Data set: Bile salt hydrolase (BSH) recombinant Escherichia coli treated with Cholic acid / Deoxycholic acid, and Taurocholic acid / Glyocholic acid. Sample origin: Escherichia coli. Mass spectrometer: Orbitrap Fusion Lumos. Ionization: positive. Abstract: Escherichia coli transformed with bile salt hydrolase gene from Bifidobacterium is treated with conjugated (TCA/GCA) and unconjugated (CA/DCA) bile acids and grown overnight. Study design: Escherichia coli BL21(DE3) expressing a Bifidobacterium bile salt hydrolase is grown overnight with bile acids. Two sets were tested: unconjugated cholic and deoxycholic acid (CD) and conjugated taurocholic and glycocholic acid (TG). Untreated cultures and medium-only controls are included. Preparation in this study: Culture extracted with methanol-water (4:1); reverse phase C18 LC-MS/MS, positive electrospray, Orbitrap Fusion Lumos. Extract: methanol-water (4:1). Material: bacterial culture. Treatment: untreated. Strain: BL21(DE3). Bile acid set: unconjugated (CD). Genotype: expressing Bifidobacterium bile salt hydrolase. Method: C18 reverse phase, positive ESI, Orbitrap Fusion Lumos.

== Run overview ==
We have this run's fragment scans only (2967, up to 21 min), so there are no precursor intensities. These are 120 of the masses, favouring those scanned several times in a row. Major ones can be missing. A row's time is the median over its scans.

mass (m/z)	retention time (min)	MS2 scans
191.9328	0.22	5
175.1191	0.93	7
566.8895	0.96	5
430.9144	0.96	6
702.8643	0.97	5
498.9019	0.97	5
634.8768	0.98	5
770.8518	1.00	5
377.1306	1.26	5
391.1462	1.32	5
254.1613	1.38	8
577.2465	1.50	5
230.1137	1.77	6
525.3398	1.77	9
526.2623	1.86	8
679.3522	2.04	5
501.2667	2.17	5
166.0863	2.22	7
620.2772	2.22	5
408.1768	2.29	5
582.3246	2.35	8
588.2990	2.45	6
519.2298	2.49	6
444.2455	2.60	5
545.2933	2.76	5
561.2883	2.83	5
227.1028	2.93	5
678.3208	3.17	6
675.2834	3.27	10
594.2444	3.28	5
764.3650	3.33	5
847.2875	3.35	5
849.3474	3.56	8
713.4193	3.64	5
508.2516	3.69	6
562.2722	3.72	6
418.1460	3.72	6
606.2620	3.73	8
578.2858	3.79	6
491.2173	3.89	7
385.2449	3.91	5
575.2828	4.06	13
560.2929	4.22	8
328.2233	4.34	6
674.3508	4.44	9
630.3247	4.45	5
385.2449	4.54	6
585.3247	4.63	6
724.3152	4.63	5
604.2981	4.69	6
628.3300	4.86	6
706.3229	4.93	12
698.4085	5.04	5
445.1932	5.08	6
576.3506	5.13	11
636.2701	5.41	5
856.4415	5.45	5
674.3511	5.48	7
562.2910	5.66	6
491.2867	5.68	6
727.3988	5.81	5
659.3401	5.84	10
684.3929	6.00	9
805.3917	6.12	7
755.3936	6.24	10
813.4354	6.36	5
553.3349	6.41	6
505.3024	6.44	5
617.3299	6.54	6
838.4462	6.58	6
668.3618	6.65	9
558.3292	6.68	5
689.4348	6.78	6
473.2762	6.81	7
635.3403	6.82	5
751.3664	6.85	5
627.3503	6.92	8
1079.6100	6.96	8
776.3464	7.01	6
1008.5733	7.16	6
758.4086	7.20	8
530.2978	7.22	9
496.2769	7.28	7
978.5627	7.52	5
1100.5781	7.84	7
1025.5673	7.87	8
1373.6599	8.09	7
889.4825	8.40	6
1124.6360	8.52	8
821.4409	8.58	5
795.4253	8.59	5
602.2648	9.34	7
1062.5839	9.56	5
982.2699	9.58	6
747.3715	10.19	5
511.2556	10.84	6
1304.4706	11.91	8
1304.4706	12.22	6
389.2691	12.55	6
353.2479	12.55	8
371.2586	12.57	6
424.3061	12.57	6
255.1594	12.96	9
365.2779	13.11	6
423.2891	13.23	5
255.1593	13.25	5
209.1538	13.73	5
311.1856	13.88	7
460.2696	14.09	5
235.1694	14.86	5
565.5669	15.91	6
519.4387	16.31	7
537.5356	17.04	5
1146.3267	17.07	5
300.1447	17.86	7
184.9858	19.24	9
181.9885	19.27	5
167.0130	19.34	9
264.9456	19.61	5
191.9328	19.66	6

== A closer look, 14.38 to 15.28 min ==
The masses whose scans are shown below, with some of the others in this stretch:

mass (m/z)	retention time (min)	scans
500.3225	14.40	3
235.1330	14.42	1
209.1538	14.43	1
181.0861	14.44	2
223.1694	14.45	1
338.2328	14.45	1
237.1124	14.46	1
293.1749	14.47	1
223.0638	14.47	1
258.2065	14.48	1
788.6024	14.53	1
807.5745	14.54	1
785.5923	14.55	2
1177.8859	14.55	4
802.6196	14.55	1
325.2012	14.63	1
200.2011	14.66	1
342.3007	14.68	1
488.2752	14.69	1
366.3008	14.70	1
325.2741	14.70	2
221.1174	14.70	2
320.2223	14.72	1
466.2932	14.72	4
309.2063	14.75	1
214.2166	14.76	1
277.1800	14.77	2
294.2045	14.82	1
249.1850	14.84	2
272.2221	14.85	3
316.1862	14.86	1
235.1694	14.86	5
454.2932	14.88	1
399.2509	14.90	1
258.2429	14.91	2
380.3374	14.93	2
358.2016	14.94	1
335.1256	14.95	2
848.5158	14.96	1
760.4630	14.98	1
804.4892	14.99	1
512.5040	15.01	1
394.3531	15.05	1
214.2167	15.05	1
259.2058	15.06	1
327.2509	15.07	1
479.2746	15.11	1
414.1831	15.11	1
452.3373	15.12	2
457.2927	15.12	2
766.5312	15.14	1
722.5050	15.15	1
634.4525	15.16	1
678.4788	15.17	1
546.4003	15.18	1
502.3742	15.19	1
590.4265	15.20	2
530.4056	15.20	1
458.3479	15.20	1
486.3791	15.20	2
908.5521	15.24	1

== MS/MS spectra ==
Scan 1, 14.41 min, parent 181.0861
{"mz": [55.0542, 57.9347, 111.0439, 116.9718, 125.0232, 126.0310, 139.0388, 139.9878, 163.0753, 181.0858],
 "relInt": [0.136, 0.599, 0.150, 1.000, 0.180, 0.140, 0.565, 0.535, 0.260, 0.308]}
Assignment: C10H13O3+; most likely C10H12O3 as [M+H]+. No structure assigned. Much of the strong signal is not assigned to this ion.

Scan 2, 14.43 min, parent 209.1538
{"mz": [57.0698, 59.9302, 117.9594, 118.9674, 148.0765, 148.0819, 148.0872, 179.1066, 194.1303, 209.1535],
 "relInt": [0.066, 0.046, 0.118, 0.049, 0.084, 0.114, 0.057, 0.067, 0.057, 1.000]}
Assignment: Tentative composition C13H21O2+.

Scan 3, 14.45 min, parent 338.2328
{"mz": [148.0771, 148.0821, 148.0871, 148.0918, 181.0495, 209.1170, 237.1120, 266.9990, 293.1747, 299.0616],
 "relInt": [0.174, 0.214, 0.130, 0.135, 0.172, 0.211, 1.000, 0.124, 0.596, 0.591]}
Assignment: Peaks explained: 293.1747 C17H25O4+, 237.1120 C13H17O4+, 209.1170 C12H17O3+, 181.0495 C9H9O4+. Tentative composition C19H32NO4+.

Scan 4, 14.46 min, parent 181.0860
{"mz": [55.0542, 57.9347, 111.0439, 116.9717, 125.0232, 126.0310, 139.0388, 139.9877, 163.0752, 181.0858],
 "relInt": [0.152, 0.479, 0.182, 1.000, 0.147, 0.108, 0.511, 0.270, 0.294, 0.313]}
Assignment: C10H13O3+; most likely C10H12O3 as [M+H]+. No structure assigned.

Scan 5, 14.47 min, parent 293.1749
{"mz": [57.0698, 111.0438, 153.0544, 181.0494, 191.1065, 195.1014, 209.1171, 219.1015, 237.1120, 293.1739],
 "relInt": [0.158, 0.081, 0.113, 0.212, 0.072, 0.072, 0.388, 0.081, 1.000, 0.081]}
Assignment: Peaks explained: 237.1120 C13H17O4+, 209.1171 C12H17O3+, 181.0494 C9H9O4+, 153.0544 C8H9O3+, 111.0438 C6H7O2+, 57.0698 C4H9+. C17H25O4+; most likely C17H24O4 as [M+H]+. No structure assigned.

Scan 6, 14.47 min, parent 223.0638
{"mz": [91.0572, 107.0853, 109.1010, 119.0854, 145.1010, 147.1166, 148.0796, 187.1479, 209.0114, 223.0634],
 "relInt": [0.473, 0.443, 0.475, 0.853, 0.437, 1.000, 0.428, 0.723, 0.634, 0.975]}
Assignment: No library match. No formula scored well. Low-mass fragments fit 119.0854 C9H11+, 107.0853 C8H11+.

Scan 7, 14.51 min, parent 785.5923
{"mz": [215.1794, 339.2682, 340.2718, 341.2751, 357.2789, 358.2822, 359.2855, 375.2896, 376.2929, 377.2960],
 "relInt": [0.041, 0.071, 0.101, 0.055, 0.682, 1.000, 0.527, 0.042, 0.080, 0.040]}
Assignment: Assigned ions: 357.2789 C24H37O2+, 339.2682 C24H35O+. Ion formula C48H81O8+; adduct and structure open. Much of the strong signal is not assigned to this ion.

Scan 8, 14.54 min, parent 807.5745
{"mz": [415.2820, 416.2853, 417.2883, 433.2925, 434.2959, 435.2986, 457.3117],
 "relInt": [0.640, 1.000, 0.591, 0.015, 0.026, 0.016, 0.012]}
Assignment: Tentative composition C48H80NaO8+. This scan alone may not settle the call.

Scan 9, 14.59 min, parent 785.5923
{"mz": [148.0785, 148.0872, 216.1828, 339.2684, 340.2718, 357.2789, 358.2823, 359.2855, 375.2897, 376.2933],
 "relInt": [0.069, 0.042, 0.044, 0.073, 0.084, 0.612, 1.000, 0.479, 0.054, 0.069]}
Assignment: Ion formula C48H81O8+; adduct and structure open. Much of the strong signal is not assigned to this ion.

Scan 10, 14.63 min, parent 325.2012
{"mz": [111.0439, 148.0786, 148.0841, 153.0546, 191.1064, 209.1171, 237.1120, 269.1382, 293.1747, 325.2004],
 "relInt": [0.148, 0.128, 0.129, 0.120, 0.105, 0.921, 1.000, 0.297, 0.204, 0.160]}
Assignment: C18H29O5+; most likely C18H28O5 as [M+H]+. No structure assigned.

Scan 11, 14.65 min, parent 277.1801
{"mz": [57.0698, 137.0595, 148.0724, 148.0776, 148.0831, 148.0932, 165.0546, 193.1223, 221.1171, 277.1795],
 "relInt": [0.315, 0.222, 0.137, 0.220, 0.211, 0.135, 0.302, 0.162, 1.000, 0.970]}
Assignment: Peaks explained: 221.1171 C13H17O3+, 165.0546 C9H9O3+, 137.0595 C8H9O2+, 57.0698 C4H9+. C17H25O3+; most likely C17H24O3 as [M+H]+. No structure assigned.

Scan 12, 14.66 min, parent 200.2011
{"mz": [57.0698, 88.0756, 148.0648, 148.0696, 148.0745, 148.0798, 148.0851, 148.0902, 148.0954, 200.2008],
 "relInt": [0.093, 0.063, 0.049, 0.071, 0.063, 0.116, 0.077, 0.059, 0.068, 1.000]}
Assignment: C12H26NO+; most likely C12H25NO as [M+H]+. No structure assigned.

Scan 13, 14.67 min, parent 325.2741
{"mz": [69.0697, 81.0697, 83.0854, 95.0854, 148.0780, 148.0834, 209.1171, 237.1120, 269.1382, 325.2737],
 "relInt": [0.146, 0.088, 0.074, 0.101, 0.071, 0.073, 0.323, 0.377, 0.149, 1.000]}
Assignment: Tentative composition C20H37O3+. Possibly formed in the source.

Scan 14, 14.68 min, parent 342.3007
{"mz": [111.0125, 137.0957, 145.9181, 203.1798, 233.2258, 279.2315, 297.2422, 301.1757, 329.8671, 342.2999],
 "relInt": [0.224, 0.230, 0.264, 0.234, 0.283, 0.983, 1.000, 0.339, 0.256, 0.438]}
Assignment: Tentative composition C20H40NO3+.

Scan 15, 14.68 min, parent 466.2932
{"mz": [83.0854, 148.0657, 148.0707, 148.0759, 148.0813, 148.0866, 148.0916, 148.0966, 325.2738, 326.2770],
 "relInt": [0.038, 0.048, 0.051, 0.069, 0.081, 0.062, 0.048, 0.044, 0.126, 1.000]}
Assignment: Tentative composition C22H45NO7P+.

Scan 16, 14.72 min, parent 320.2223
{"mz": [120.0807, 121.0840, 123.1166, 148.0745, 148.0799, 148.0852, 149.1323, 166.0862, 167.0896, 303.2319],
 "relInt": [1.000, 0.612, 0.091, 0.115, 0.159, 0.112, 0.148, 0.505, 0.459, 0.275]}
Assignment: Fragments: 166.0862 C9H12NO2+, 149.1323 C11H17+, 123.1166 C9H15+, 120.0807 C8H10N+. Likely Phe-C10:0, CCCCCCCCCC(=O)NC(Cc1ccccc1)C(=O)O or a close isomer (C19H29NO3, [M+H]+).

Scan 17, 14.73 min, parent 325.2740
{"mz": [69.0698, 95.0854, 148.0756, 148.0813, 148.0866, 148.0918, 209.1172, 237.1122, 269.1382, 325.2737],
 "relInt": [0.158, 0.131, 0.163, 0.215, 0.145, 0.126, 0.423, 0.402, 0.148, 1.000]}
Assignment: Ion formula C20H37O3+; adduct and structure open. Possibly formed in the source. Much of the strong signal is not assigned to this ion.

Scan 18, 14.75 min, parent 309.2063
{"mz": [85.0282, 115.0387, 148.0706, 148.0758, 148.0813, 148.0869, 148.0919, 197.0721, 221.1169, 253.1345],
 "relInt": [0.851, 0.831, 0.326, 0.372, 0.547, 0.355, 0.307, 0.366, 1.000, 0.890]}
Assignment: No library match. No formula scored well. Low-mass fragments fit 115.0387 C5H7O3+, 85.0282 C4H5O2+.

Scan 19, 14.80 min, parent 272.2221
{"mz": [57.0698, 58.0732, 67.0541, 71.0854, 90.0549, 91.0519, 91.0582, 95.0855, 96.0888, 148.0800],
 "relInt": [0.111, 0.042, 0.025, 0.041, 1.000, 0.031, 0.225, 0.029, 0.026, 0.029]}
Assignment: C15H30NO3+; most likely C15H29NO3 as [M+H]+. No structure assigned.
Possible structures for C15H29NO3 [M+H]+ (probability):
  0.20 2-(dodecanoylamino)propanoic acid, CCCCCCCCCCCC(=O)NC(C)C(=O)O
  0.14 N-Dodecanoyl-N-methylglycine, CCCCCCCCCCCC(=O)N(C)CC(=O)O
  0.66 other

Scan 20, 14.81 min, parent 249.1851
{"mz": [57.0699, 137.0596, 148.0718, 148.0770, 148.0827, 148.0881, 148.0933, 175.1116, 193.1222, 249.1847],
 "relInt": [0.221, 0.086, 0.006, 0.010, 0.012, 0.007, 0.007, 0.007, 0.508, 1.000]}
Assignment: Likely 3',5'-Bis(tert-butyl)-4'-hydroxyacetophenone, CC(=O)c1cc(C(C)(C)C)c(O)c(C(C)(C)C)c1 (C16H24O2, [M+H]+).
Possible structures for C16H24O2 [M+H]+ (probability):
  0.76 3',5'-Bis(tert-butyl)-4'-hydroxyacetophenone, CC(=O)c1cc(C(C)(C)C)c(O)c(C(C)(C)C)c1
  0.03 1-(3,5-ditert-butyl-2-hydroxyphenyl)ethanone, CC(=O)c1cc(C(C)(C)C)cc(C(C)(C)C)c1O
  0.03 7-tert-butyl-2,2,8-trimethyl-3,4-dihydrochromen-6-ol, Cc1c2c(cc(O)c1C(C)(C)C)CCC(C)(C)O2
  0.18 other

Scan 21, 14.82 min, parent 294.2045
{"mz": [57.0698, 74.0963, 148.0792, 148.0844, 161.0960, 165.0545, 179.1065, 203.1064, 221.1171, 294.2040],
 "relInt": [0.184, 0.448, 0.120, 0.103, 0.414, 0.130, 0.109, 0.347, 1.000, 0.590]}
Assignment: Elutes with scan 19, and the two masses fit one molecule, C15H29NO3, as [M+H]+ there and [M+Na]+ here. That would make the ion C15H29NNaO3+.

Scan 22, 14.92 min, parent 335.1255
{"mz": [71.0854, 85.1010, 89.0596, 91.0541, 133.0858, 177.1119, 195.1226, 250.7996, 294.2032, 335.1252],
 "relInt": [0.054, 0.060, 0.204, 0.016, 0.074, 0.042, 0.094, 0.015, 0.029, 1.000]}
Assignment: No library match. Ranked ion formulas (unconfirmed): C14H24O7P+, score 0.54. Top candidate: [M+H]+ of C14H23O7P. Low-mass fragments fit 133.0858 C6H13O3+, 91.0541 C7H7+, 89.0596 C4H9O2+, 85.1010 C6H13+, 71.0854 C5H11+. Commonly read as 133.0858 (polyethylene glycol unit), 89.0596 (polyethylene glycol unit), though other structures fit.

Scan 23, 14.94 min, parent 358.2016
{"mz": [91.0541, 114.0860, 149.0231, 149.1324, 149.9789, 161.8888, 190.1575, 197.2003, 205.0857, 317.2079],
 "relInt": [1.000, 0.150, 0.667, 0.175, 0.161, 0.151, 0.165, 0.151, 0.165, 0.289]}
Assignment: Tentative composition C21H28NO4+. This scan alone may not settle the call.

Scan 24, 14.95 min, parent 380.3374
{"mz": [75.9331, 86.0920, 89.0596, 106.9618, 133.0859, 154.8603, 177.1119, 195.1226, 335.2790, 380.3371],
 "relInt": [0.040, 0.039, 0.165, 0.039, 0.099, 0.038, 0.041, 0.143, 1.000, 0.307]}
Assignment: Likely 3,6,9,12-Tetraoxatetracosan-1-ol, CCCCCCCCCCCCOCCOCCOCCOCCO or a close isomer (C20H42O5, [M+NH4]+). Class: Organooxygen compounds.

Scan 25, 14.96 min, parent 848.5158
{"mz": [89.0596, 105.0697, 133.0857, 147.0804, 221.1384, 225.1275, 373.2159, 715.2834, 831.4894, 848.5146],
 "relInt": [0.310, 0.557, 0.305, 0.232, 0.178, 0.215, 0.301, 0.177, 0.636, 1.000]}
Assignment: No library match. No formula scored well. Precursor loses NH3 to 831.4894. Low-mass fragments fit 133.0857 C6H13O3+, 105.0697 C8H9+, 89.0596 C4H9O2+. Commonly read as 133.0857 (polyethylene glycol unit), 89.0596 (polyethylene glycol unit), though other structures fit.

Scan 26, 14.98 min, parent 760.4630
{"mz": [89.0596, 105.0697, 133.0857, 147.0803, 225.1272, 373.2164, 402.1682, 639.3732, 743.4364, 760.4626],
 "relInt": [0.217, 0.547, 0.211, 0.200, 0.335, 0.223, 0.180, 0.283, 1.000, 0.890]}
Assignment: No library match. No formula scored well. Precursor loses NH3 to 743.4364. Low-mass fragments fit 133.0857 C6H13O3+, 105.0697 C8H9+, 89.0596 C4H9O2+. Commonly read as 133.0857 (polyethylene glycol unit), 89.0596 (polyethylene glycol unit), though other structures fit.

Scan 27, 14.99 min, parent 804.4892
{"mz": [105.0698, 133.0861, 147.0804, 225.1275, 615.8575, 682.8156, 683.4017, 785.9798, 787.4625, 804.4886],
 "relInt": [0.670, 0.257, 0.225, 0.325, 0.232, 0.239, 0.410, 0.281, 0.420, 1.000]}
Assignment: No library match. No formula scored well. Precursor loses NH3 to 787.4625. Low-mass fragments fit 133.0861 C6H13O3+, 105.0698 C8H9+. Commonly read as 133.0861 (polyethylene glycol unit), though other structures fit.

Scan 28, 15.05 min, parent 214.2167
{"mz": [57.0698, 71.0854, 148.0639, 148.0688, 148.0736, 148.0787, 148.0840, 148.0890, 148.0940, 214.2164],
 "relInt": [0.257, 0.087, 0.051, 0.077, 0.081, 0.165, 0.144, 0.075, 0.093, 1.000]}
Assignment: Tentative composition C13H28NO+.

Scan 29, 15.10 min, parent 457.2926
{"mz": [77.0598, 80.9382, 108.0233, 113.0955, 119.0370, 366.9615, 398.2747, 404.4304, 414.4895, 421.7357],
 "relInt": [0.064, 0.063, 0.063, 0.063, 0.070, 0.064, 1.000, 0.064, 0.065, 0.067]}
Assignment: Ion formula C26H42NaO5+; adduct and structure open. This ion alone may not settle the call. Much of the strong signal is not assigned to this ion.

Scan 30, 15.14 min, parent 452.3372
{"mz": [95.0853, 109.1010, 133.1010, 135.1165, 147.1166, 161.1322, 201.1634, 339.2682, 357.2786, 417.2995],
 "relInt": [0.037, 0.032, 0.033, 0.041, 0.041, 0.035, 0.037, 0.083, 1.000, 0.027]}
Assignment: C26H46NO5+; most likely C26H42O5 as [M+NH4]+. No structure assigned. Class: Steroids and steroid derivatives.
Possible structures for C26H42O5 [M+NH4]+ (probability):
  0.25 CC(=O)OC1CCC2(C)C(CCC3C2CC(O)C2(C)C(C(C)CCC(=O)O)CCC32)C1
  0.13 CC(=O)OC1CCC2(C)C(C1)CC(O)C1C2CCC2(C)C(C(C)CCC(=O)O)CCC12
  0.13 CC(=O)OC1CC2CC(O)CCC2(C)C2CCC3(C)C(C(C)CCC(=O)O)CCC3C12
  0.07 CC(=O)OC1CC2C(CCC3CC(O)CCC32C)C2CCC(C(C)CCC(=O)O)C12C
  0.42 other

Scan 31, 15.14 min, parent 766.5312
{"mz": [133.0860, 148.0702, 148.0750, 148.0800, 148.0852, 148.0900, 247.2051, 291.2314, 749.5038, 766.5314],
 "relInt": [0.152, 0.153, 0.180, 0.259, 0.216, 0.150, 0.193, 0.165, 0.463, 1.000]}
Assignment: Tentative composition C39H76NO13+. The call may need more than this one scan.

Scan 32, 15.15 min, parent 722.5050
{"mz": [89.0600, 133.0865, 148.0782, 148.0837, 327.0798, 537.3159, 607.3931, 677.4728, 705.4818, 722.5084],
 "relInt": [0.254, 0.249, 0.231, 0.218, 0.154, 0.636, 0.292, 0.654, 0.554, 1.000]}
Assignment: Tentative composition C37H72NO12+. This scan alone may not settle the call.

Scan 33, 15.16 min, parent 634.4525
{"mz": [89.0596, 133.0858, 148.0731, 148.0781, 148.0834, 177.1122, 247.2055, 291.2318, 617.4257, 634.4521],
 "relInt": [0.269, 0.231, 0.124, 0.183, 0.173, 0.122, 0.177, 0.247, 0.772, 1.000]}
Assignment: Tentatively Nonoxynol-9, CCCCCCCCCc1ccc(OCCOCCOCCOCCOCCOCCOCCOCCOCCO)cc1 (C33H60O10, [M+NH4]+). Class: Phenol ethers.
Possible structures for C33H60O10 [M+NH4]+ (probability):
  0.58 Nonoxynol-9, CCCCCCCCCc1ccc(OCCOCCOCCOCCOCCOCCOCCOCCOCCO)cc1
  0.42 other

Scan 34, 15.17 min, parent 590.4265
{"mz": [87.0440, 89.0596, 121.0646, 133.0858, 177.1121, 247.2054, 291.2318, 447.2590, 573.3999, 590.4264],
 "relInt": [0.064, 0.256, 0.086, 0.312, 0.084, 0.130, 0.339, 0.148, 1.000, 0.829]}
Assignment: [M+NH4]+ of C31H56O9; a weak lead is CCCCCCCCCc1ccc(OCCOCCOCCOCCOCCOCCOCCOCCO)cc1 or something close to it. This scan alone may not settle the call.
Possible structures for C31H56O9 [M+NH4]+ (probability):
  0.35 CCCCCCCCCc1ccc(OCCOCCOCCOCCOCCOCCOCCOCCO)cc1
  0.09 CCCCCCC(C)(C)c1ccc(OCCOCCOCCOCCOCCOCCOCCOCCO)cc1
  0.03 CCCCC(CCCC)c1ccc(OCCOCCOCCOCCOCCOCCOCCOCCO)cc1
  0.03 CCC(C)CCC(CC)c1ccc(OCCOCCOCCOCCOCCOCCOCCOCCO)cc1
  0.50 other

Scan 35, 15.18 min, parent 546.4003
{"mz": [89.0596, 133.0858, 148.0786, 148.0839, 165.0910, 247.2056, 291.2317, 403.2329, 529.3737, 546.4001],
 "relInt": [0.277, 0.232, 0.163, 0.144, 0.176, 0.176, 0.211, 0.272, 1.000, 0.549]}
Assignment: C29H56NO8+; most likely C29H52O8 as [M+NH4]+. No structure assigned. Class: Phenol ethers.
Possible structures for C29H52O8 [M+NH4]+ (probability):
  0.38 CCCCCCCCCc1ccc(OCCOCCOCCOCCOCCOCCOCCO)cc1
  0.62 other

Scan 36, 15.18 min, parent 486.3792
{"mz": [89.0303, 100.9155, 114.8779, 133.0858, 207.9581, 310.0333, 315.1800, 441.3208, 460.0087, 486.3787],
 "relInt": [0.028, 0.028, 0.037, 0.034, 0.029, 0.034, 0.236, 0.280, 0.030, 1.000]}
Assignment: C27H52NO6+; most likely C27H48O6 as [M+NH4]+. No structure assigned. This scan alone may not settle the call.

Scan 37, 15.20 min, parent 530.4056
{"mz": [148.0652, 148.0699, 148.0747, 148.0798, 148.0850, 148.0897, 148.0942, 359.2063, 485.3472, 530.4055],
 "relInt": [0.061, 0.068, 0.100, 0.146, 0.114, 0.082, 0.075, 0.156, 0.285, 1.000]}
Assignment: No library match. No formula scored well. Precursor loses C2H7N to 485.3472.

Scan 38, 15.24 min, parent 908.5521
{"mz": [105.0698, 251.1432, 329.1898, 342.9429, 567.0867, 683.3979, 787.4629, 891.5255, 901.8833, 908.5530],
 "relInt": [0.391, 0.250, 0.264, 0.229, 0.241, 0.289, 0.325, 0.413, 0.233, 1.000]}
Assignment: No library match. No formula scored well. Precursor loses NH3 to 891.5255. Low-mass fragments fit 105.0698 C8H9+.

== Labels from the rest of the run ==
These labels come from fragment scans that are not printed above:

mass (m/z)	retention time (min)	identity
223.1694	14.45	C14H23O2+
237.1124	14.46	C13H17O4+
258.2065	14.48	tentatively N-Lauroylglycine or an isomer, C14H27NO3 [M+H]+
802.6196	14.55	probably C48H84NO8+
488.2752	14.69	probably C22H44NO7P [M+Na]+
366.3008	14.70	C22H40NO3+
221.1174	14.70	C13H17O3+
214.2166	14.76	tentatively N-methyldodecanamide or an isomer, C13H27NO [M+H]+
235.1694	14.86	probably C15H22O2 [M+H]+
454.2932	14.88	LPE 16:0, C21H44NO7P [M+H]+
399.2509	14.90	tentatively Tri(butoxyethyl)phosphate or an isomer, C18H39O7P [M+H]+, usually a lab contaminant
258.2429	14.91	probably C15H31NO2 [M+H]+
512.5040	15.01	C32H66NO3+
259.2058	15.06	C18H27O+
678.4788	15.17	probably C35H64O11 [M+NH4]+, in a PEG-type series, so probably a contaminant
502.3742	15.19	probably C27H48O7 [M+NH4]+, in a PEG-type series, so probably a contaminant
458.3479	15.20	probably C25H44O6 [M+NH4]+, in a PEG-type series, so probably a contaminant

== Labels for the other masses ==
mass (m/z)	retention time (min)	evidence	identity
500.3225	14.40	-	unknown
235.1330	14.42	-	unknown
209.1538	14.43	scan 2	tentatively C13H21O2+
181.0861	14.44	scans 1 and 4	probably C10H12O3 [M+H]+ (the spectrum may be mixed)
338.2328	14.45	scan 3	tentatively C19H32NO4+
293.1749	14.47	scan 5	probably C17H24O4 [M+H]+
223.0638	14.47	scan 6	unknown
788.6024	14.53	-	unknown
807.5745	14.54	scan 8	tentatively C48H80NaO8+
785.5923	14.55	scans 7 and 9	probably C48H81O8+ (the spectrum may be mixed)
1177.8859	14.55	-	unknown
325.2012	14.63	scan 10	probably C18H28O5 [M+H]+
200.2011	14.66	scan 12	probably C12H25NO [M+H]+
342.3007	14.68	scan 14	tentatively C20H40NO3+
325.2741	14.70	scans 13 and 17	tentatively C20H37O3+
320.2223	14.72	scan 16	likely Phe-C10:0 or an isomer, C19H29NO3 [M+H]+
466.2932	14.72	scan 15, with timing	probably [M+H]+ of the molecule that gives 488.2752 (C22H44NO7P)
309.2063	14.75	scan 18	unknown
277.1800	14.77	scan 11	probably C17H24O3 [M+H]+
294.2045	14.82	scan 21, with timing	probably [M+Na]+ of the molecule that gives 272.2221 (C15H29NO3)
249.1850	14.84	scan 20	likely 3',5'-Bis(tert-butyl)-4'-hydroxyacetophenone, C16H24O2 [M+H]+, usually a lab contaminant
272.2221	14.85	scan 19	probably C15H29NO3 [M+H]+
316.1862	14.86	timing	probably [M+2Na-H]+ of the molecule that gives 272.2221 (C15H29NO3)
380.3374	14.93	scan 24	likely 3,6,9,12-Tetraoxatetracosan-1-ol or an isomer, C20H42O5 [M+NH4]+, usually a lab contaminant
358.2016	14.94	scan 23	tentatively C21H28NO4+
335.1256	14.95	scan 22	unknown
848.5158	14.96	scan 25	unknown
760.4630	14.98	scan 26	unknown
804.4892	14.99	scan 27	unknown
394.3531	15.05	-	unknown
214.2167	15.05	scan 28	tentatively C13H28NO+
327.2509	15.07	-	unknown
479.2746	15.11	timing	probably [M+2Na-H]+ of the molecule that gives 452.3373 (C26H42O5)
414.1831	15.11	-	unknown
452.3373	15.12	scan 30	probably C26H42O5 [M+NH4]+
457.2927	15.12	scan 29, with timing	probably [M+Na]+ of the molecule that gives 452.3373 (C26H42O5)
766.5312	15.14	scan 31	tentatively C39H76NO13+, in a PEG-type series, so probably a contaminant
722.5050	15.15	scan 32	tentatively C37H72NO12+, in a PEG-type series, so probably a contaminant
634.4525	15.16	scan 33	tentatively Nonoxynol-9, C33H60O10 [M+NH4]+, usually a lab contaminant
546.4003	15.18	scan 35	probably C29H52O8 [M+NH4]+, in a PEG-type series, so probably a contaminant
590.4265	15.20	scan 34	tentatively CCCCCCCCCc1ccc(OCCOCCOCCOCCOCCOCCOCCOCCO)cc1 or an isomer, C31H56O9 [M+NH4]+, usually a lab contaminant
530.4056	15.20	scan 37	unknown
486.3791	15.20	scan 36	probably C27H48O6 [M+NH4]+
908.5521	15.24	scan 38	unknown

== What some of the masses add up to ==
- At 14.69 min, 2 masses probably come from one molecule, C22H44NO7P: 488.2752 [M+Na]+ and 466.2932 [M+H]+.
- At 14.85 min, 3 masses probably come from one molecule, C15H29NO3: 272.2221 [M+H]+, 294.2045 [M+Na]+ and 316.1862 [M+2Na-H]+.
- At 15.12 min, 3 masses probably come from one molecule, C26H42O5: 452.3373 [M+NH4]+, 457.2927 [M+Na]+ and 479.2746 [M+2Na-H]+.